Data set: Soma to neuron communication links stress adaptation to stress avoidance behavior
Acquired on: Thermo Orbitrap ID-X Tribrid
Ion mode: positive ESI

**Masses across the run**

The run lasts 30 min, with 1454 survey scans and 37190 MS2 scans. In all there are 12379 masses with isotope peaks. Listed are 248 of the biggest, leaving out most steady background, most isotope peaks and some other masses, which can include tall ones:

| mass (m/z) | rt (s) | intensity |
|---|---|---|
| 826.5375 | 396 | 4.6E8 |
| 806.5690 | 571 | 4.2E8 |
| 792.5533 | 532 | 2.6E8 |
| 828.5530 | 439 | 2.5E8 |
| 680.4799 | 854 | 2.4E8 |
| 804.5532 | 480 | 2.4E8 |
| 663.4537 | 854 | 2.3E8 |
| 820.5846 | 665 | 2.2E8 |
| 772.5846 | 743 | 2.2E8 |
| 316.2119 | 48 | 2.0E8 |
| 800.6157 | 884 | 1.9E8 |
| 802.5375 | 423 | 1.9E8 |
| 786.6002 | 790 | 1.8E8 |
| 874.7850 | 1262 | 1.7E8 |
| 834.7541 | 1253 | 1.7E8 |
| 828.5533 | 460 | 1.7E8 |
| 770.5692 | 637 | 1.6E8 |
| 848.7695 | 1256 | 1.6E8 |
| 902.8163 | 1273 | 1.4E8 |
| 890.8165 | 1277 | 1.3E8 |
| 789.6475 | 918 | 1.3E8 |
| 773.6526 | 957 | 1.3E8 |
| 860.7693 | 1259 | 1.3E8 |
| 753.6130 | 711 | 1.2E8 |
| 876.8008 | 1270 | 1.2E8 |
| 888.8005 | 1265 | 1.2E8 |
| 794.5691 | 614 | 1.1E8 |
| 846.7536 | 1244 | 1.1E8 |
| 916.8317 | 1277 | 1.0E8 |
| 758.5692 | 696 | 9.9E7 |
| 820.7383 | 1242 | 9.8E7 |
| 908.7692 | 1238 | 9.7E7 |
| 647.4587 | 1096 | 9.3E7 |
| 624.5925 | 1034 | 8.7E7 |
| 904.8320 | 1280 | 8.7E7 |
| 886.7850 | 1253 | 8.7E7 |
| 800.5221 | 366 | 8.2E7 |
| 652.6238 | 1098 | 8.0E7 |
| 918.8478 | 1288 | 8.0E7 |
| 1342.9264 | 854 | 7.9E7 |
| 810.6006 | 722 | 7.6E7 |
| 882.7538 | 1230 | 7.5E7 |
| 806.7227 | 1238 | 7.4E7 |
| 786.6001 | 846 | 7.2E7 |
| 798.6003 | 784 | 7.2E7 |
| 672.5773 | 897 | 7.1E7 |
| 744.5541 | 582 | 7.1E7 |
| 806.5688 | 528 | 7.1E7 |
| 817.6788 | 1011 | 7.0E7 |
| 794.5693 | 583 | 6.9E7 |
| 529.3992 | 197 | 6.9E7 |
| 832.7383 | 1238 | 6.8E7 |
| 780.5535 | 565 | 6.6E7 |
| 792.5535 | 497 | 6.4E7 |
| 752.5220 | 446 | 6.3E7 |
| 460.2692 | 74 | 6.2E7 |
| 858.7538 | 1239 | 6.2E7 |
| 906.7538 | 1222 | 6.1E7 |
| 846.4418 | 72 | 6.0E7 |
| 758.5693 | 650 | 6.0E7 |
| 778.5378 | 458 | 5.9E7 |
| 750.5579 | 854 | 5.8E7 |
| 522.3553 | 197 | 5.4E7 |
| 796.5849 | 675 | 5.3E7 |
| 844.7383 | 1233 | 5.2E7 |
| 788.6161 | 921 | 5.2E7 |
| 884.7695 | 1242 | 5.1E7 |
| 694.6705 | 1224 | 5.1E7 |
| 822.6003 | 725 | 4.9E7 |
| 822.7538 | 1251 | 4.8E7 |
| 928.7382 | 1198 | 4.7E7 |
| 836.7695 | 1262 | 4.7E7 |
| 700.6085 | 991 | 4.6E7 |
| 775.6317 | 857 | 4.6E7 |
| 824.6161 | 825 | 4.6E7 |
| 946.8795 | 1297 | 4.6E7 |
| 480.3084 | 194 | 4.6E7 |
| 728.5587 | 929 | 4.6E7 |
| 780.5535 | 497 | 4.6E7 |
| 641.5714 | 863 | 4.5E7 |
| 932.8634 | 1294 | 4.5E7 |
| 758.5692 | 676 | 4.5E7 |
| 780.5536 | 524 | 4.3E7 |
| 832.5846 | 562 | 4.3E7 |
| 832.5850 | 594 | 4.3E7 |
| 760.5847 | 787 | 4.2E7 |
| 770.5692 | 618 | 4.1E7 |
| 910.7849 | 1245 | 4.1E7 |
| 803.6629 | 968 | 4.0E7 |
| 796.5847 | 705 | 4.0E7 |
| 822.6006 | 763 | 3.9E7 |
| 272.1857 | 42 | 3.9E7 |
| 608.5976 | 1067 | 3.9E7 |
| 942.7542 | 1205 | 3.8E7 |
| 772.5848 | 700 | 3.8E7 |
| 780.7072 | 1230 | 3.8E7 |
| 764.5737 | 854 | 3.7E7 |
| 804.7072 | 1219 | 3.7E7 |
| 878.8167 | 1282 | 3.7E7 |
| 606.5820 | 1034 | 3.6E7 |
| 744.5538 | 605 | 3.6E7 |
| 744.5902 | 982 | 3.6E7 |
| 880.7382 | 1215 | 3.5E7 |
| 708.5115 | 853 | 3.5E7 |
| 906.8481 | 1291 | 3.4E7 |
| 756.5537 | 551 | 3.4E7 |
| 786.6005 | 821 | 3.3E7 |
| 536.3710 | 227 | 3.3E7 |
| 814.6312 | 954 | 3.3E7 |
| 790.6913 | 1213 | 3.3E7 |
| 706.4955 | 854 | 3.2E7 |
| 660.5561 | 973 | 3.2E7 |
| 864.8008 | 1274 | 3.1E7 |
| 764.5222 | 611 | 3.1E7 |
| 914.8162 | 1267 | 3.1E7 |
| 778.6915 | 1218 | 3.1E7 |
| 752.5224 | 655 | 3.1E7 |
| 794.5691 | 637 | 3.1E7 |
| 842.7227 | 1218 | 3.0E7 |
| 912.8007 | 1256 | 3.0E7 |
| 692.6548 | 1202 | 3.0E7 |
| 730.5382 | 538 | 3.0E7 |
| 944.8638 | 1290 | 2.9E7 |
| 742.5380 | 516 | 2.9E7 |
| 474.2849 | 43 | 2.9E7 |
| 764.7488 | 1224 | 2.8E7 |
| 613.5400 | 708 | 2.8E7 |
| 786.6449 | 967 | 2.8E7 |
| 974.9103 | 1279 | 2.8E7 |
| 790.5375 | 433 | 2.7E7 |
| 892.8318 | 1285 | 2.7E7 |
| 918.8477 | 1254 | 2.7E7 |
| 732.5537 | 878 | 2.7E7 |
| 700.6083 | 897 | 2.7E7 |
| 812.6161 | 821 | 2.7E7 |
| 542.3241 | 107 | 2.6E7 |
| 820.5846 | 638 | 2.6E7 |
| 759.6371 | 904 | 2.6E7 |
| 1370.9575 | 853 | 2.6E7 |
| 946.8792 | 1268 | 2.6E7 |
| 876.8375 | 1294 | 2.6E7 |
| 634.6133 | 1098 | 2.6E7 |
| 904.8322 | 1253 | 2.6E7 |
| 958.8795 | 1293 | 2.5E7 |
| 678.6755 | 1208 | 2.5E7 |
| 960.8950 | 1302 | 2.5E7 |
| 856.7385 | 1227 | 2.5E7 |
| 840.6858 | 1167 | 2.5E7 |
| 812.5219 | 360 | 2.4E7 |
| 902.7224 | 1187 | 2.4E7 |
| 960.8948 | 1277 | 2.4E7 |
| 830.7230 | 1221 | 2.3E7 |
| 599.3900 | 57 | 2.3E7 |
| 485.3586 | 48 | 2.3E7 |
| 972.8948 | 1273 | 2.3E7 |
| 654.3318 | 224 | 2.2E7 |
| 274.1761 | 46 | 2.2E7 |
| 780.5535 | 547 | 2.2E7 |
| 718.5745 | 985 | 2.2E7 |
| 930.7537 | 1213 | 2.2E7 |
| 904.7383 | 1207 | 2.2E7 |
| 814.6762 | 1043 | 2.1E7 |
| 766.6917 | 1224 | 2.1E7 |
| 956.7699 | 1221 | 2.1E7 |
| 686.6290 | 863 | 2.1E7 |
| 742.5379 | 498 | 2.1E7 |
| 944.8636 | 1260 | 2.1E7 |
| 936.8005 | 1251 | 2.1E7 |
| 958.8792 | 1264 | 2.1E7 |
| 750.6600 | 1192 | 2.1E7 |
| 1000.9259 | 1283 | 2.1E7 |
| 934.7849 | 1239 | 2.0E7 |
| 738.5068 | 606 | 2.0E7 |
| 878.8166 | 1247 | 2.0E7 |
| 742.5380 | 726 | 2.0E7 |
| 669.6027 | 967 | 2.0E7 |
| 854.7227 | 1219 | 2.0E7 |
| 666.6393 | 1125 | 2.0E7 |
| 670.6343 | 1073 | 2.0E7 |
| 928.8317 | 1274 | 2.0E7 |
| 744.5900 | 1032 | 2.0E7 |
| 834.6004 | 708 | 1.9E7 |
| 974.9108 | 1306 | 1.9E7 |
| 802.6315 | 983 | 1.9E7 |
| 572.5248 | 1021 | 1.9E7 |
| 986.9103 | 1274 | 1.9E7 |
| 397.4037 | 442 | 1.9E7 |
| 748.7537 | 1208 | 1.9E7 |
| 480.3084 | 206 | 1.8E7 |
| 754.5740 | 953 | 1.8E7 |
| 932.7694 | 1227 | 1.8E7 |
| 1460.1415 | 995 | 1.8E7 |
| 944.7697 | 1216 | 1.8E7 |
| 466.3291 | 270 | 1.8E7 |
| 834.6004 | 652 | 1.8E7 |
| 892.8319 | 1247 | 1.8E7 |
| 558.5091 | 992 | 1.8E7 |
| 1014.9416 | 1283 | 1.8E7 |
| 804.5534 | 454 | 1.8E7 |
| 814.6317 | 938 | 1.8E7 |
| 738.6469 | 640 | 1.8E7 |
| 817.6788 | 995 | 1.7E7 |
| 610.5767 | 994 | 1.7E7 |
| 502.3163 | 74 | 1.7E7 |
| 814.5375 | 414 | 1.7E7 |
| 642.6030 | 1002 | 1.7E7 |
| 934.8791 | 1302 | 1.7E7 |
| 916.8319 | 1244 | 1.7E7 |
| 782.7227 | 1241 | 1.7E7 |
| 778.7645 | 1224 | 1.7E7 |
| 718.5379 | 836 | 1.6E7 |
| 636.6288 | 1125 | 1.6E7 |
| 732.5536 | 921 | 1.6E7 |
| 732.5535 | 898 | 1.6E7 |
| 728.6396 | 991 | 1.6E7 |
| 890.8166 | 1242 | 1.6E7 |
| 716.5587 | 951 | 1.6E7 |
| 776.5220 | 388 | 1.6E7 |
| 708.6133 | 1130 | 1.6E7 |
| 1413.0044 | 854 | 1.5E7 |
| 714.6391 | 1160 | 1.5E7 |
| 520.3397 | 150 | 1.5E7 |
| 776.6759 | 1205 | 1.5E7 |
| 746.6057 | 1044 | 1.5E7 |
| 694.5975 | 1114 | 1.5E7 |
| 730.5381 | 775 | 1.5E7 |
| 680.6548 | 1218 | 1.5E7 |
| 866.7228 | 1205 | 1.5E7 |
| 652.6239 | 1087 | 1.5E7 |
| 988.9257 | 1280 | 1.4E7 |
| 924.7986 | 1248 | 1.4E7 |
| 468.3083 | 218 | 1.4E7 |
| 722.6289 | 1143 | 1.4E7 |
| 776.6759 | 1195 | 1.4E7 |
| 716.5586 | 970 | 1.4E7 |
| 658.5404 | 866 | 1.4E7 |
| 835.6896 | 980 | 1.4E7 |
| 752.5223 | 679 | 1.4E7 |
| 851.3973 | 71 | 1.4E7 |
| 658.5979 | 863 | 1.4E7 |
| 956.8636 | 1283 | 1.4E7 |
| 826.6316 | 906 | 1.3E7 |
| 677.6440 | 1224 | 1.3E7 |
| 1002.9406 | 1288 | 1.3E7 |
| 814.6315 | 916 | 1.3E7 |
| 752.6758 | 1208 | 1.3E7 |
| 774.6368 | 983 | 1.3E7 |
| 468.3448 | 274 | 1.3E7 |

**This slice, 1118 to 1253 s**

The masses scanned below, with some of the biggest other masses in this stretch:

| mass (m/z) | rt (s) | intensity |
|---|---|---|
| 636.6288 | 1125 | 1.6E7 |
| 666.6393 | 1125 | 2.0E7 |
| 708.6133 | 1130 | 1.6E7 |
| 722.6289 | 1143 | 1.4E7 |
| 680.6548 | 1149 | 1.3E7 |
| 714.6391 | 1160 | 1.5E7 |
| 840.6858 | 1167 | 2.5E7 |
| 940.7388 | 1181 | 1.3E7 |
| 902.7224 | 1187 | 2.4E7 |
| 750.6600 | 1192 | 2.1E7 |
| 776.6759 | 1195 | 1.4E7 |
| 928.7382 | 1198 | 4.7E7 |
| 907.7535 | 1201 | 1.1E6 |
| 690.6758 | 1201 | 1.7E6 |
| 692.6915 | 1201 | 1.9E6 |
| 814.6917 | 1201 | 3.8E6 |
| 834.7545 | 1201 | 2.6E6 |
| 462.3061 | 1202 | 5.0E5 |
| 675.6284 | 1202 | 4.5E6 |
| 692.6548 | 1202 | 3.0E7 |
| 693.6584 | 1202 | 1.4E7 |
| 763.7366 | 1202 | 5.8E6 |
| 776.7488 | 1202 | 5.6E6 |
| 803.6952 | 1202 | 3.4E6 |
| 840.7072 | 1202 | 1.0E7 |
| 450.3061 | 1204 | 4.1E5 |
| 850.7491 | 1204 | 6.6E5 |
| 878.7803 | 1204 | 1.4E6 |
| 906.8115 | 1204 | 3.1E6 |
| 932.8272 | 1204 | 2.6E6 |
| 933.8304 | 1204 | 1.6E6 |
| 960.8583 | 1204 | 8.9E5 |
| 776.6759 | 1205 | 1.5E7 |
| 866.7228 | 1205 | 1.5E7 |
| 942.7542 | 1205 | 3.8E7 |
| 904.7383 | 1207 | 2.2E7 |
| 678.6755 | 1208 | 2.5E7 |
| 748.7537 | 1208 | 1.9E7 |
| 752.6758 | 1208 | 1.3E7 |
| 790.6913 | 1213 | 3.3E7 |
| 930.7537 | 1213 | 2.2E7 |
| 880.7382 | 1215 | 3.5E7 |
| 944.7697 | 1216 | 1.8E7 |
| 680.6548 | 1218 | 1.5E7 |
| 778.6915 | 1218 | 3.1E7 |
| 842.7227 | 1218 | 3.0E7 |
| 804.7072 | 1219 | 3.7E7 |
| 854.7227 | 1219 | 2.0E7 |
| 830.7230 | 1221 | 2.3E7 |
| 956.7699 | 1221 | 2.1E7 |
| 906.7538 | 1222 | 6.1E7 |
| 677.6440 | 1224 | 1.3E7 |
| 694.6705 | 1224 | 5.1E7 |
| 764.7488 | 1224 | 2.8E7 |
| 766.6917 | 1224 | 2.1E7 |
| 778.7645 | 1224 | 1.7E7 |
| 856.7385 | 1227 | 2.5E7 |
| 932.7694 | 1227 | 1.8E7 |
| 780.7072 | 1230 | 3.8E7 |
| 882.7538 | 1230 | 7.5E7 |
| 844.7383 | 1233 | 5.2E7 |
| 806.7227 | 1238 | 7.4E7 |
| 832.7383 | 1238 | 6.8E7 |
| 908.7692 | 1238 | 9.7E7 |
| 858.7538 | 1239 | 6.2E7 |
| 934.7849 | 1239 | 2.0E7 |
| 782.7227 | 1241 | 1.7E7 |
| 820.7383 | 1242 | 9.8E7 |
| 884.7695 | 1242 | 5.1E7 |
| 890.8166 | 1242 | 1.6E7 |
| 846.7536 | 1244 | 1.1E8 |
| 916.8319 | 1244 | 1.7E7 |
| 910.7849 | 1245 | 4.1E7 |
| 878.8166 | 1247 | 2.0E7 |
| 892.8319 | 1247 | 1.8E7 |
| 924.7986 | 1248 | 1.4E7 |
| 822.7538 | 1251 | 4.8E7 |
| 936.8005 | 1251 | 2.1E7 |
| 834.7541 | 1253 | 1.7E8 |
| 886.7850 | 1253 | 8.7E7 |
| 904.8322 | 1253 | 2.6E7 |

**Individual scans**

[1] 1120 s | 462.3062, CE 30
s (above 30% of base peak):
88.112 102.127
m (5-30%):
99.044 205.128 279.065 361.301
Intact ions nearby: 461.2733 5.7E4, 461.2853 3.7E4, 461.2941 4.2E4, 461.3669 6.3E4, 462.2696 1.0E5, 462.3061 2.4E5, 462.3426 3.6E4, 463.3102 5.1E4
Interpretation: Tentative formulas, best first: C23H44NO8+, score 0.58. Assuming C23H44NO8+: peaks explained: 102.127 C6H16N+, 99.044 C5H7O2+, 88.112 C5H14N+.

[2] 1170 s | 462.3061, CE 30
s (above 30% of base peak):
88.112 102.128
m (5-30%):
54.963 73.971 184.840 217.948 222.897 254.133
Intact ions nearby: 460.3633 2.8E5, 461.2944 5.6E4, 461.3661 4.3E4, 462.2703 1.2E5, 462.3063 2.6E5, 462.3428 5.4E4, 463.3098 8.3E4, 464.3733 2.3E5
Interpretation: Low-mass fragments fit 102.128 C6H16N+, 88.112 C5H14N+. Tentative formulas, best first: C23H44NO8+, score 0.47.

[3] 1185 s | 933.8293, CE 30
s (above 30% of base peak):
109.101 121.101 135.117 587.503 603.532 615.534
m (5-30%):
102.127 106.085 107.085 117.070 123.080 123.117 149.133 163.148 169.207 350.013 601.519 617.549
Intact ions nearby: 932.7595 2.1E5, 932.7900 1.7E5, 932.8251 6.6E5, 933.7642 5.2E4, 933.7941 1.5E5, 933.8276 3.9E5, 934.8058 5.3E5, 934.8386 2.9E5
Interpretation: Low-mass fragments fit 149.133 C11H17+, 123.117 C9H15+, 123.080 C8H11O+, 117.070 C9H9+, 109.101 C8H13+, 107.085 C8H11+, 102.127 C6H16N+.

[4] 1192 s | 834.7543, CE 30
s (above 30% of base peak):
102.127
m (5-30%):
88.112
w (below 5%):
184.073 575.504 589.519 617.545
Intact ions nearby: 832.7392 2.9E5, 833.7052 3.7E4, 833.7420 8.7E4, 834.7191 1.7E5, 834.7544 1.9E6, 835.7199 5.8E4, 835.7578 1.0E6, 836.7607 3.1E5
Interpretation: Ion formula C52H100NO6+; adduct and structure open. Estimated probability 0.98. Class: Glycerolipids.
Fragment ions: 589.519 C38H69O4+

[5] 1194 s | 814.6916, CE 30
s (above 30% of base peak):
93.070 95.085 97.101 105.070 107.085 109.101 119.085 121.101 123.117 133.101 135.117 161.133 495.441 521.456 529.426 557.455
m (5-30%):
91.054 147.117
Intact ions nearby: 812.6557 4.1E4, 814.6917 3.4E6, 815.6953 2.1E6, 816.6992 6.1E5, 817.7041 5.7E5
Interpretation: triacylglycerol; TG 48:5; C51H88O6; [M+NH4]+.
Fragment ions: 91.054 C7H7+ | 93.070 C7H9+ | 95.085 C7H11+ | 97.101 C7H13+ | 105.070 C8H9+ | 107.085 C8H11+ | 109.101 C8H13+ | 119.085 C9H11+ | 121.101 C9H13+ | 123.117 C9H15+ | 133.101 C10H13+ | 135.117 C10H15+ | 147.117 C11H15+ | 161.133 C12H17+ | 495.441 C31H59O4+ | 521.456 C33H61O4+ | 557.455 C36H61O4+

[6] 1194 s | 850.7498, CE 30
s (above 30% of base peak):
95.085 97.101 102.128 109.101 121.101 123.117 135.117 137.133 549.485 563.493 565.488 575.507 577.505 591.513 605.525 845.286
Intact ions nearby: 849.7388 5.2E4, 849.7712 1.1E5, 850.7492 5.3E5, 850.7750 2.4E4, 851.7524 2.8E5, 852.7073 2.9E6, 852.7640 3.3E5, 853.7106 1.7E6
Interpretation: Ion formula C52H100NO7+; adduct and structure open. Estimated probability 0.91. Class: Glycerolipids. A better scan would help confirm this.
Fragment ions: 95.085 C7H11+ | 97.101 C7H13+ | 109.101 C8H13+ | 121.101 C9H13+ | 123.117 C9H15+ | 135.117 C10H15+ | 137.133 C10H17+ | 577.505 C36H67NO4+•

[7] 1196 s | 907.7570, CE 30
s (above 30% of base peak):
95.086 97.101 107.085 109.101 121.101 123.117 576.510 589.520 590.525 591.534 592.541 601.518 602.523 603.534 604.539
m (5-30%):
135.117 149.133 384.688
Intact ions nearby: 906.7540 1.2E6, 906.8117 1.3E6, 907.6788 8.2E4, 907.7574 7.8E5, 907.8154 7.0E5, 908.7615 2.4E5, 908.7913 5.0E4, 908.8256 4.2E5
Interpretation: Ion formula C58H100NO6+; adduct and structure open. Estimated probability 0.91. Class: Glycerolipids. The selected precursor is its M+1 isotope peak. The spectrum may be mixed.

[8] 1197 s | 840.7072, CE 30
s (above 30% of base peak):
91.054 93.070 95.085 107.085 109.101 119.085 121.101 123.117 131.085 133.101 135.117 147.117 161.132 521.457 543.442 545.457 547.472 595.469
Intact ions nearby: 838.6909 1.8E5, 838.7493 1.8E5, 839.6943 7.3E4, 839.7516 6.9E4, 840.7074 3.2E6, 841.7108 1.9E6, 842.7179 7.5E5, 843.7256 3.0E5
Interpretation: Ion formula C53H94NO6+; adduct and structure open. Estimated probability 1.00. Class: Glycerolipids.
Fragment ions: 91.054 C7H7+ | 93.070 C7H9+ | 95.085 C7H11+ | 107.085 C8H11+ | 109.101 C8H13+ | 119.085 C9H11+ | 121.101 C9H13+ | 123.117 C9H15+ | 131.085 C10H11+ | 133.101 C10H13+ | 135.117 C10H15+ | 147.117 C11H15+ | 161.132 C12H17+ | 521.457 C33H61O4+ | 545.457 C35H61O4+ | 547.472 C35H63O4+ | 595.469 C39H63O4+

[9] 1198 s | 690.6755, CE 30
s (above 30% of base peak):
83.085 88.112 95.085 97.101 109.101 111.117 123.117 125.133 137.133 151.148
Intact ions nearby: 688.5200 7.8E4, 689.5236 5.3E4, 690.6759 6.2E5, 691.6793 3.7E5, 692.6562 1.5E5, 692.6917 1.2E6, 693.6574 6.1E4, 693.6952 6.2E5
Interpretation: Formula only (level 4): ion C45H88NO3+; adduct uncertain.
Fragment ions: 83.085 C6H11+ | 95.085 C7H11+ | 97.101 C7H13+ | 109.101 C8H13+ | 111.117 C8H15+ | 123.117 C9H15+ | 125.133 C9H17+ | 137.133 C10H17+ | 151.148 C11H19+

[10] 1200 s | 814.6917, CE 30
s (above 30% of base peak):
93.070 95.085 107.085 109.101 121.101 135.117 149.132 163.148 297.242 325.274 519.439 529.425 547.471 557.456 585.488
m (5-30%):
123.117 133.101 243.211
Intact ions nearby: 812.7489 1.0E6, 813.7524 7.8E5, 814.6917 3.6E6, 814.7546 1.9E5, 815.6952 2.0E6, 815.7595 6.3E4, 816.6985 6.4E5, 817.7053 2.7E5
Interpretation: Ion formula C51H92NO6+; adduct and structure open. Estimated probability 0.99. Class: Glycerolipids.
Fragment ions: 93.070 C7H9+ | 95.085 C7H11+ | 107.085 C8H11+ | 109.101 C8H13+ | 121.101 C9H13+ | 123.117 C9H15+ | 133.101 C10H13+ | 135.117 C10H15+ | 149.132 C11H17+ | 163.148 C12H19+ | 297.242 C18H33O3+ | 325.274 C20H37O3+ | 519.439 C33H59O4+ | 529.425 C34H57O4+ | 547.471 C35H63O4+ | 557.456 C36H61O4+ | 585.488 C38H65O4+

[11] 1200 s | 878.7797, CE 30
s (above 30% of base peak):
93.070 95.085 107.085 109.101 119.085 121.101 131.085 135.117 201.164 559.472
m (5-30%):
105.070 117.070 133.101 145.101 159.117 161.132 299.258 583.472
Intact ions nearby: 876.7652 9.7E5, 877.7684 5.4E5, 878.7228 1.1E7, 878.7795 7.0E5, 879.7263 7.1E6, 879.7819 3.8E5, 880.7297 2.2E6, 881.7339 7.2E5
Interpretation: Low-mass fragments fit 161.132 C12H17+, 159.117 C12H15+, 145.101 C11H13+, 135.117 C10H15+, 133.101 C10H13+, 131.085 C10H11+, 121.101 C9H13+, 119.085 C9H11+, 117.070 C9H9+, 109.101 C8H13+, 107.085 C8H11+, 105.070 C8H9+, 95.085 C7H11+, 93.070 C7H9+. The spectrum may be mixed.

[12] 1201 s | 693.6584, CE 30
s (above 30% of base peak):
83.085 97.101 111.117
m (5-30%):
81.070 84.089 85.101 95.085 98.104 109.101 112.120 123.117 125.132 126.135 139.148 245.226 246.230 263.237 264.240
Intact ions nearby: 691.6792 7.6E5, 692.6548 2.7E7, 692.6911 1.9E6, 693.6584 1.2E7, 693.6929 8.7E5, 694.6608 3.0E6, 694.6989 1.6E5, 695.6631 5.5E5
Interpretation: Ion formula probably C44H86NO4+. The selected precursor is its M+1 isotope peak. Estimated probability 0.87.

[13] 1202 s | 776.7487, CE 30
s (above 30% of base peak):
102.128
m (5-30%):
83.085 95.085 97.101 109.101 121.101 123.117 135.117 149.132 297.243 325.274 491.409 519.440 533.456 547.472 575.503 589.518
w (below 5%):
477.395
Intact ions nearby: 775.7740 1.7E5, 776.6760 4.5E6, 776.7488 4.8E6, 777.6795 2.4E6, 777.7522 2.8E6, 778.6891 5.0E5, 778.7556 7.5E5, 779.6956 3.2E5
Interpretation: Low-mass fragments fit 149.132 C11H17+, 135.117 C10H15+, 123.117 C9H15+, 121.101 C9H13+, 109.101 C8H13+, 102.128 C6H16N+, 97.101 C7H13+, 95.085 C7H11+, 83.085 C6H11+.

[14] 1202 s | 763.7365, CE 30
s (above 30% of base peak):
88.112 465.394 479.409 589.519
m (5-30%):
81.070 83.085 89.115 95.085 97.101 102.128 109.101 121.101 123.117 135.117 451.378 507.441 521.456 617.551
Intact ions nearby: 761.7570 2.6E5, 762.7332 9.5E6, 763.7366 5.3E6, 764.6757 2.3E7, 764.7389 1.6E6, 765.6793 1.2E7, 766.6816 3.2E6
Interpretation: Low-mass fragments fit 135.117 C10H15+, 123.117 C9H15+, 121.101 C9H13+, 109.101 C8H13+, 102.128 C6H16N+, 97.101 C7H13+, 95.085 C7H11+, 88.112 C5H14N+, 83.085 C6H11+, 81.070 C6H9+.

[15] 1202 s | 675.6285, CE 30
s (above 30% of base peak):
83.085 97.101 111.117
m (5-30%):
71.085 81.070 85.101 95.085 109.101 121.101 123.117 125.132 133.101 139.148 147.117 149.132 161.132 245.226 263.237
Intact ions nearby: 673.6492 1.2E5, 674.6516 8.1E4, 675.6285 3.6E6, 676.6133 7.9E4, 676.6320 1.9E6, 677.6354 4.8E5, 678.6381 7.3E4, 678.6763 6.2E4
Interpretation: Ion formula probably C44H83O4+. Estimated probability 0.55.
Fragment ions: 71.085 C5H11+ | 81.070 C6H9+ | 83.085 C6H11+ | 85.101 C6H13+ | 95.085 C7H11+ | 97.101 C7H13+ | 109.101 C8H13+ | 111.117 C8H15+ | 121.101 C9H13+ | 123.117 C9H15+ | 125.132 C9H17+ | 133.101 C10H13+ | 139.148 C10H19+ | 147.117 C11H15+ | 149.132 C11H17+ | 161.132 C12H17+ | 245.226 C18H29+ | 263.237 C18H31O+

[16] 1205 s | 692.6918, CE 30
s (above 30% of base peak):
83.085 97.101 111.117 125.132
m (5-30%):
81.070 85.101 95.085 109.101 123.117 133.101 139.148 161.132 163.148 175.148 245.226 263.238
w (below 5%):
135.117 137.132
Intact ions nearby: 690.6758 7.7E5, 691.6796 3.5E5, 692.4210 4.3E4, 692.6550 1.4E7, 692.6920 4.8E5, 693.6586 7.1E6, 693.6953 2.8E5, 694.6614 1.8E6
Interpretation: Ion C45H90NO3+, likely [M+NH4]+ of C45H86O3; structure open. Estimated probability 0.87. The spectrum may be mixed.
Fragment ions: 81.070 C6H9+ | 83.085 C6H11+ | 85.101 C6H13+ | 95.085 C7H11+ | 97.101 C7H13+ | 109.101 C8H13+ | 111.117 C8H15+ | 123.117 C9H15+ | 125.132 C9H17+ | 133.101 C10H13+ | 135.117 C10H15+ | 137.132 C10H17+ | 139.148 C10H19+ | 161.132 C12H17+ | 163.148 C12H19+ | 175.148 C13H19+ | 245.226 C18H29+

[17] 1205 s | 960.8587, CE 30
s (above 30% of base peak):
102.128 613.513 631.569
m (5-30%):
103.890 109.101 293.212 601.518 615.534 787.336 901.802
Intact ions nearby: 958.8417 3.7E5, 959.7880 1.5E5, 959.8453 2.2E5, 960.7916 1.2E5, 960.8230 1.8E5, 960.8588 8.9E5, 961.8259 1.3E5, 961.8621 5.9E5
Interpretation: Low-mass fragments fit 109.101 C8H13+, 102.128 C6H16N+.

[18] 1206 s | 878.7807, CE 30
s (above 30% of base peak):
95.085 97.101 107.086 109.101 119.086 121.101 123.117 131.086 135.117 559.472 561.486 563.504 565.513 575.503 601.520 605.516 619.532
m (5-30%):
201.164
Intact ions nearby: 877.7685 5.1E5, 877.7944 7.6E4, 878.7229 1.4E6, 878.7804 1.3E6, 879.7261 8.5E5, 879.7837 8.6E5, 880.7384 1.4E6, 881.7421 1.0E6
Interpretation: Ion formula probably C54H104NO7+. Estimated probability 0.54. The spectrum may be mixed.
Fragment ions: 95.085 C7H11+ | 97.101 C7H13+ | 107.086 C8H11+ | 109.101 C8H13+ | 119.086 C9H11+ | 121.101 C9H13+ | 123.117 C9H15+ | 131.086 C10H11+ | 135.117 C10H15+ | 201.164 C15H21+ | 561.486 C36H65O4+ | 575.503 C37H67O4+

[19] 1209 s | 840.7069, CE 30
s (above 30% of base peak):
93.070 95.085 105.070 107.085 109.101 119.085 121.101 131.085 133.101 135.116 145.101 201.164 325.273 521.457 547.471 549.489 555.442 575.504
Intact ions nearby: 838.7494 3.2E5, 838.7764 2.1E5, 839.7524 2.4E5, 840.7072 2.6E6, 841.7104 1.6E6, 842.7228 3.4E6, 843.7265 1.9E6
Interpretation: Ion formula C53H94NO6+; adduct and structure open. Estimated probability 1.00. Class: Glycerolipids.
Fragment ions: 93.070 C7H9+ | 95.085 C7H11+ | 105.070 C8H9+ | 107.085 C8H11+ | 109.101 C8H13+ | 119.085 C9H11+ | 121.101 C9H13+ | 131.085 C10H11+ | 133.101 C10H13+ | 135.116 C10H15+ | 145.101 C11H13+ | 201.164 C15H21+ | 325.273 C20H37O3+ | 521.457 C36H59NO+• | 547.471 C35H63O4+ | 549.489 C38H63NO+• | 575.504 C37H67O4+

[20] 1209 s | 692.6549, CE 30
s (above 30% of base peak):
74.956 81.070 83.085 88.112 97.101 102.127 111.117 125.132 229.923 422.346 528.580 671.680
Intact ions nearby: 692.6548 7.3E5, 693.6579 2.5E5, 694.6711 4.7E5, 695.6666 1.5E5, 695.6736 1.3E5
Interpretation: Ion formula probably C44H86NO4+. This ion alone may not settle the call. Estimated probability 0.74.
Fragment ions: 81.070 C6H9+ | 83.085 C6H11+ | 88.112 C5H14N+ | 97.101 C7H13+ | 102.127 C6H16N+ | 111.117 C8H15+ | 125.132 C9H17+

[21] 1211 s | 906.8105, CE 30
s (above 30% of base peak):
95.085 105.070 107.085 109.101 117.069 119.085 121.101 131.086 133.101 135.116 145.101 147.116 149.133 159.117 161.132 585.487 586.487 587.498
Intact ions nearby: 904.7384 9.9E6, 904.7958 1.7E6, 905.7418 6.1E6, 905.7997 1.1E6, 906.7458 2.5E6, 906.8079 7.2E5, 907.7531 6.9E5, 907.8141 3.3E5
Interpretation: Low-mass fragments fit 161.132 C12H17+, 159.117 C12H15+, 147.116 C11H15+, 145.101 C11H13+, 135.116 C10H15+, 133.101 C10H13+, 131.086 C10H11+, 121.101 C9H13+, 119.085 C9H11+, 117.069 C9H9+, 109.101 C8H13+, 107.085 C8H11+, 105.070 C8H9+, 95.085 C7H11+. The spectrum may be mixed.

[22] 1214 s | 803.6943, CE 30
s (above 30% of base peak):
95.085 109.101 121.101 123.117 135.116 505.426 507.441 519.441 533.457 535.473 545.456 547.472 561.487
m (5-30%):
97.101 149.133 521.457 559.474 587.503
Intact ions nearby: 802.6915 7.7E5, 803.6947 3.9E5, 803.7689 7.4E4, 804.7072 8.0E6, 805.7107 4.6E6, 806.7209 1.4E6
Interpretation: Ion formula probably C50H92NO6+.

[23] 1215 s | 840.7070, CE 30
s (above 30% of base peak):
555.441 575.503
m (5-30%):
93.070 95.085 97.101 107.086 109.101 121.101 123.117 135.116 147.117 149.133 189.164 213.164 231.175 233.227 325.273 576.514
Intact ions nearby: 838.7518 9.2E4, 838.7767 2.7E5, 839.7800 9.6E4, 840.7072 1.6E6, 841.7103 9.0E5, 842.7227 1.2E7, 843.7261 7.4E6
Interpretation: Ion formula probably C53H94NO6+.
Fragment ions: 93.070 C7H9+ | 95.085 C7H11+ | 97.101 C7H13+ | 107.086 C8H11+ | 109.101 C8H13+ | 121.101 C9H13+ | 123.117 C9H15+ | 135.116 C10H15+ | 147.117 C11H15+ | 149.133 C11H17+ | 189.164 C14H21+ | 213.164 C16H21+ | 231.175 C16H23O+ | 233.227 C17H29+ | 325.273 C20H37O3+ | 555.441 C36H59O4+ | 575.503 C37H67O4+ | 576.514 C40H66NO+

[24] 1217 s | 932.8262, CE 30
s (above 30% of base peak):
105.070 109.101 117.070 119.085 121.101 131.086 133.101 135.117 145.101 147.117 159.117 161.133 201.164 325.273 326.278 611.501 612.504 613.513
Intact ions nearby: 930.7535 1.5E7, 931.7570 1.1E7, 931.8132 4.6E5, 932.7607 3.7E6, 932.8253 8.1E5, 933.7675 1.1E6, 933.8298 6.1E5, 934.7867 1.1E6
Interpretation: Low-mass fragments fit 161.133 C12H17+, 159.117 C12H15+, 147.117 C11H15+, 145.101 C11H13+, 135.117 C10H15+, 133.101 C10H13+, 131.086 C10H11+, 121.101 C9H13+, 119.085 C9H11+, 117.070 C9H9+, 109.101 C8H13+, 105.070 C8H9+. The spectrum may be mixed.

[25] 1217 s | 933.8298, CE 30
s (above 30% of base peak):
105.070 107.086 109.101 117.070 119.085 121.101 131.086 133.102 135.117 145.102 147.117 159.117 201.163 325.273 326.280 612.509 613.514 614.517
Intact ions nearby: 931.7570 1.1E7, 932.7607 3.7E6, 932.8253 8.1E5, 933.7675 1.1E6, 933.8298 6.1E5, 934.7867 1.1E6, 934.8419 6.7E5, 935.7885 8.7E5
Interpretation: Low-mass fragments fit 135.117 C10H15+, 131.086 C10H11+, 121.101 C9H13+, 119.085 C9H11+, 117.070 C9H9+, 109.101 C8H13+, 107.086 C8H11+, 105.070 C8H9+. The spectrum may be mixed.

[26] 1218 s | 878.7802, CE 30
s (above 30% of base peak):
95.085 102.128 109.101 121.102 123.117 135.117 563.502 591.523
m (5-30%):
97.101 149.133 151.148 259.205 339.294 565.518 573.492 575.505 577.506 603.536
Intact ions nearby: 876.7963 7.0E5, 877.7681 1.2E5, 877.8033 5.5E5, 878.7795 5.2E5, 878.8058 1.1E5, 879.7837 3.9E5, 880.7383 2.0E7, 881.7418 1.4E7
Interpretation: Ion formula C54H104NO7+; adduct and structure open. Estimated probability 0.97. Class: Glycerolipids.
Fragment ions: 95.085 C7H11+ | 97.101 C7H13+ | 109.101 C8H13+ | 121.102 C9H13+ | 123.117 C9H15+ | 135.117 C10H15+ | 149.133 C11H17+ | 151.148 C11H19+ | 259.205 C18H27O+ | 563.502 C36H67O4+ | 565.518 C36H69O4+ | 577.506 C36H67NO4+•

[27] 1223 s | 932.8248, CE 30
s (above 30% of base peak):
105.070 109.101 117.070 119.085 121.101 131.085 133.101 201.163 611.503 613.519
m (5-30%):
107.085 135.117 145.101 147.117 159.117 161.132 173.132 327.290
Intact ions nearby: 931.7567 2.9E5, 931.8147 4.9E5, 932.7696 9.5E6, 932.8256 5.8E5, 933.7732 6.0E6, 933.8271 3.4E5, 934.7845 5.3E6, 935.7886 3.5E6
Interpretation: Low-mass fragments fit 173.132 C13H17+, 161.132 C12H17+, 159.117 C12H15+, 147.117 C11H15+, 145.101 C11H13+, 135.117 C10H15+, 133.101 C10H13+, 131.085 C10H11+, 121.101 C9H13+, 119.085 C9H11+, 117.070 C9H9+, 109.101 C8H13+, 107.085 C8H11+, 105.070 C8H9+. The spectrum may be mixed.

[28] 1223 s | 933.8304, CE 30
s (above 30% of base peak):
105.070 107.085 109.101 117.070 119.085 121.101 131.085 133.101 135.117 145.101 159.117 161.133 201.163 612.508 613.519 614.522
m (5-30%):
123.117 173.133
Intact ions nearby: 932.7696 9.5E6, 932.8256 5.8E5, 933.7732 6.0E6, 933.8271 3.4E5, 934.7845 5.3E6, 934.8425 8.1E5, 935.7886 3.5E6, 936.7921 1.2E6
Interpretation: Low-mass fragments fit 173.133 C13H17+, 161.133 C12H17+, 159.117 C12H15+, 145.101 C11H13+, 135.117 C10H15+, 133.101 C10H13+, 131.085 C10H11+, 123.117 C9H15+, 121.101 C9H13+, 119.085 C9H11+, 117.070 C9H9+, 109.101 C8H13+, 107.085 C8H11+, 105.070 C8H9+. The spectrum may be mixed.

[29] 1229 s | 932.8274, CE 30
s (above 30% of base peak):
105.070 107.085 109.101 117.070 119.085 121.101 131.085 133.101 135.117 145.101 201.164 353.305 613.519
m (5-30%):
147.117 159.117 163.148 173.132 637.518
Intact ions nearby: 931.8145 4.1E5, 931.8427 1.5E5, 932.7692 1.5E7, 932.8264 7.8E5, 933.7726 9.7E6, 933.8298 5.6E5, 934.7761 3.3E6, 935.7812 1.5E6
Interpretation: Low-mass fragments fit 173.132 C13H17+, 163.148 C12H19+, 159.117 C12H15+, 147.117 C11H15+, 145.101 C11H13+, 135.117 C10H15+, 133.101 C10H13+, 131.085 C10H11+, 121.101 C9H13+, 119.085 C9H11+, 117.070 C9H9+, 109.101 C8H13+, 107.085 C8H11+, 105.070 C8H9+. The spectrum may be mixed.

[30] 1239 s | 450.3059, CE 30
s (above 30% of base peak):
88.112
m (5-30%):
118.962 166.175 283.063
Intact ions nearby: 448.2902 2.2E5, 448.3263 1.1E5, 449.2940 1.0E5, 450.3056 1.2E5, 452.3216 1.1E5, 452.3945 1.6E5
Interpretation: Ion formula probably C22H44NO8+. This ion alone may not settle the call. Estimated probability 0.68.
Fragment ions: 88.112 C5H14N+

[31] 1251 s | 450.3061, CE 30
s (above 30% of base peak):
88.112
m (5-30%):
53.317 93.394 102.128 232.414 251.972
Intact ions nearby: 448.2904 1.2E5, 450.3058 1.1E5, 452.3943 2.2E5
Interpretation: Ion formula probably C22H44NO8+. This ion alone may not settle the call. Estimated probability 0.69.
Fragment ions: 88.112 C5H14N+ | 102.128 C6H16N+

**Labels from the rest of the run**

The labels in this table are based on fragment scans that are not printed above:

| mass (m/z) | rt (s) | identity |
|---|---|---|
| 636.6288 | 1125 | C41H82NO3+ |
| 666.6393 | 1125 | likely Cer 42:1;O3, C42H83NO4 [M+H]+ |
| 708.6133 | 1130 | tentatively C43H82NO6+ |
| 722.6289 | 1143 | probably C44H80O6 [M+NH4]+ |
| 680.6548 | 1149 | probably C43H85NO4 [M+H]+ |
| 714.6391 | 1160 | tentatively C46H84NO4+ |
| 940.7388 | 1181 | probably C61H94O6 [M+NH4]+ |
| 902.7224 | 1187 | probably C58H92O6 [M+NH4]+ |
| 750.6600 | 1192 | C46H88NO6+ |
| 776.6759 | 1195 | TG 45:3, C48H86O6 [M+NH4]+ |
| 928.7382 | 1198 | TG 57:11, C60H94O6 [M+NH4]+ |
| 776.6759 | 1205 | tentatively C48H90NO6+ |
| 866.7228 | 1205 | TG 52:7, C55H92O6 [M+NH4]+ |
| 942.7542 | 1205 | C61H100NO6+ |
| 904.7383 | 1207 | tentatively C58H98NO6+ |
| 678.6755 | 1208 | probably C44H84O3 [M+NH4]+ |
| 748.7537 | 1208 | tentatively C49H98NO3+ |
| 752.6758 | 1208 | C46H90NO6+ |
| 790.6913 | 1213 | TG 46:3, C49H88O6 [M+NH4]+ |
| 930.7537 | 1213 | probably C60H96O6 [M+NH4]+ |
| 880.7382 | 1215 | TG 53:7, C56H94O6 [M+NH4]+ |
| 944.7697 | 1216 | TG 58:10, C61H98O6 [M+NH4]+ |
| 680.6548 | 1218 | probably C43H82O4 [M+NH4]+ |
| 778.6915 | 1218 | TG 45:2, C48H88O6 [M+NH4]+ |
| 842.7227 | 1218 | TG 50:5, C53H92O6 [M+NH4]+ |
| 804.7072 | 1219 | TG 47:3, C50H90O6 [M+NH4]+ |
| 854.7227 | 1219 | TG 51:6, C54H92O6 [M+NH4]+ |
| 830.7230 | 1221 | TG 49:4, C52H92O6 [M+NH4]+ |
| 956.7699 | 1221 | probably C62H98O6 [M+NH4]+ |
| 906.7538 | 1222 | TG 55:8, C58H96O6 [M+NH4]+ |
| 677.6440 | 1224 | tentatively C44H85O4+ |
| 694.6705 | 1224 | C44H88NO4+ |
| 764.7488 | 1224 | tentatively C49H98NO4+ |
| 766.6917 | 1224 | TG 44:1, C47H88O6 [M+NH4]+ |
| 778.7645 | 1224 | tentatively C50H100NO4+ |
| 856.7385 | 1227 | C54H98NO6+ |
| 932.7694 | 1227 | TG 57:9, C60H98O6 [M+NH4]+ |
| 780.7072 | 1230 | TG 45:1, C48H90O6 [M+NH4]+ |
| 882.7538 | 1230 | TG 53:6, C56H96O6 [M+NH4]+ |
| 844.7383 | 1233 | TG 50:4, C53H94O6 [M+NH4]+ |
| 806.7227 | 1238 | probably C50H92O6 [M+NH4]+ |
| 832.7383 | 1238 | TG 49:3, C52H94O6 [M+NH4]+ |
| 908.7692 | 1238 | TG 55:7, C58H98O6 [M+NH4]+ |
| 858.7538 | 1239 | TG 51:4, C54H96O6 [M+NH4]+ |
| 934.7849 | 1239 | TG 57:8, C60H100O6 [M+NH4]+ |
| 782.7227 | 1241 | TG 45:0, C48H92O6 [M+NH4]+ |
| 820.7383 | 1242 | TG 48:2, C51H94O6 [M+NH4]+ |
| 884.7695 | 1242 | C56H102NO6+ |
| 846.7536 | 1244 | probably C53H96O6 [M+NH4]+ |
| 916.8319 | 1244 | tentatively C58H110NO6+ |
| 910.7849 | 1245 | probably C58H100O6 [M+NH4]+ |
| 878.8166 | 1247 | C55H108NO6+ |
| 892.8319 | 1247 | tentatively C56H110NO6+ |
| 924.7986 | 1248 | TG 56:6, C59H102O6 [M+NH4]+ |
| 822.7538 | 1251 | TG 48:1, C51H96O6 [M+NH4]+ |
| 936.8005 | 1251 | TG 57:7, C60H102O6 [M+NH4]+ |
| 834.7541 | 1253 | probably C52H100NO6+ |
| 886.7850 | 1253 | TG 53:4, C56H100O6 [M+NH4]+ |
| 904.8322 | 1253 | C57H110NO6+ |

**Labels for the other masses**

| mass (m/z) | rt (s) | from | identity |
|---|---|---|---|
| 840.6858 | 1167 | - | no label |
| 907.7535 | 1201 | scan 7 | perhaps an isotope peak of C58H100NO6+ |
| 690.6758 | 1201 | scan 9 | C45H88NO3+ |
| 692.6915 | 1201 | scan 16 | probably C45H86O3 [M+NH4]+ (the spectrum may be mixed) |
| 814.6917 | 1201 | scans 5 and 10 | TG 48:5, C51H88O6 [M+NH4]+ |
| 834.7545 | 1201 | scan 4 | C52H100NO6+ |
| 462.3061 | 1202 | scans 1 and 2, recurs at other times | no label (perhaps background, or a peak's tail) |
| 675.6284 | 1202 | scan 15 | tentatively C44H83O4+ |
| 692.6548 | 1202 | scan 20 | tentatively C44H86NO4+ |
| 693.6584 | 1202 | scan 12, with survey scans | probably an isotope peak of 692.6548 |
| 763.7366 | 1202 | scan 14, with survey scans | probably an isotope peak of 762.7332 |
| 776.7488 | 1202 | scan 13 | no label |
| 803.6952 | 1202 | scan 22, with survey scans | probably an isotope peak of 802.6917 |
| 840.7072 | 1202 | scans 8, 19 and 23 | C53H94NO6+ |
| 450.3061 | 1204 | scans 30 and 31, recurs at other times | tentatively C22H44NO8+ (perhaps background, or a peak's tail) |
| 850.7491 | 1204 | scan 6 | probably C52H100NO7+ |
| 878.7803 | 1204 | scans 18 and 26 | tentatively C54H104NO7+ (the spectrum may be mixed) |
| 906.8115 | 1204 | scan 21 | no label |
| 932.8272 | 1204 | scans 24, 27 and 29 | no label |
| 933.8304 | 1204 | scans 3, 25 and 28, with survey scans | probably an isotope peak of 932.8272 |
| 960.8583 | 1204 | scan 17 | no label |
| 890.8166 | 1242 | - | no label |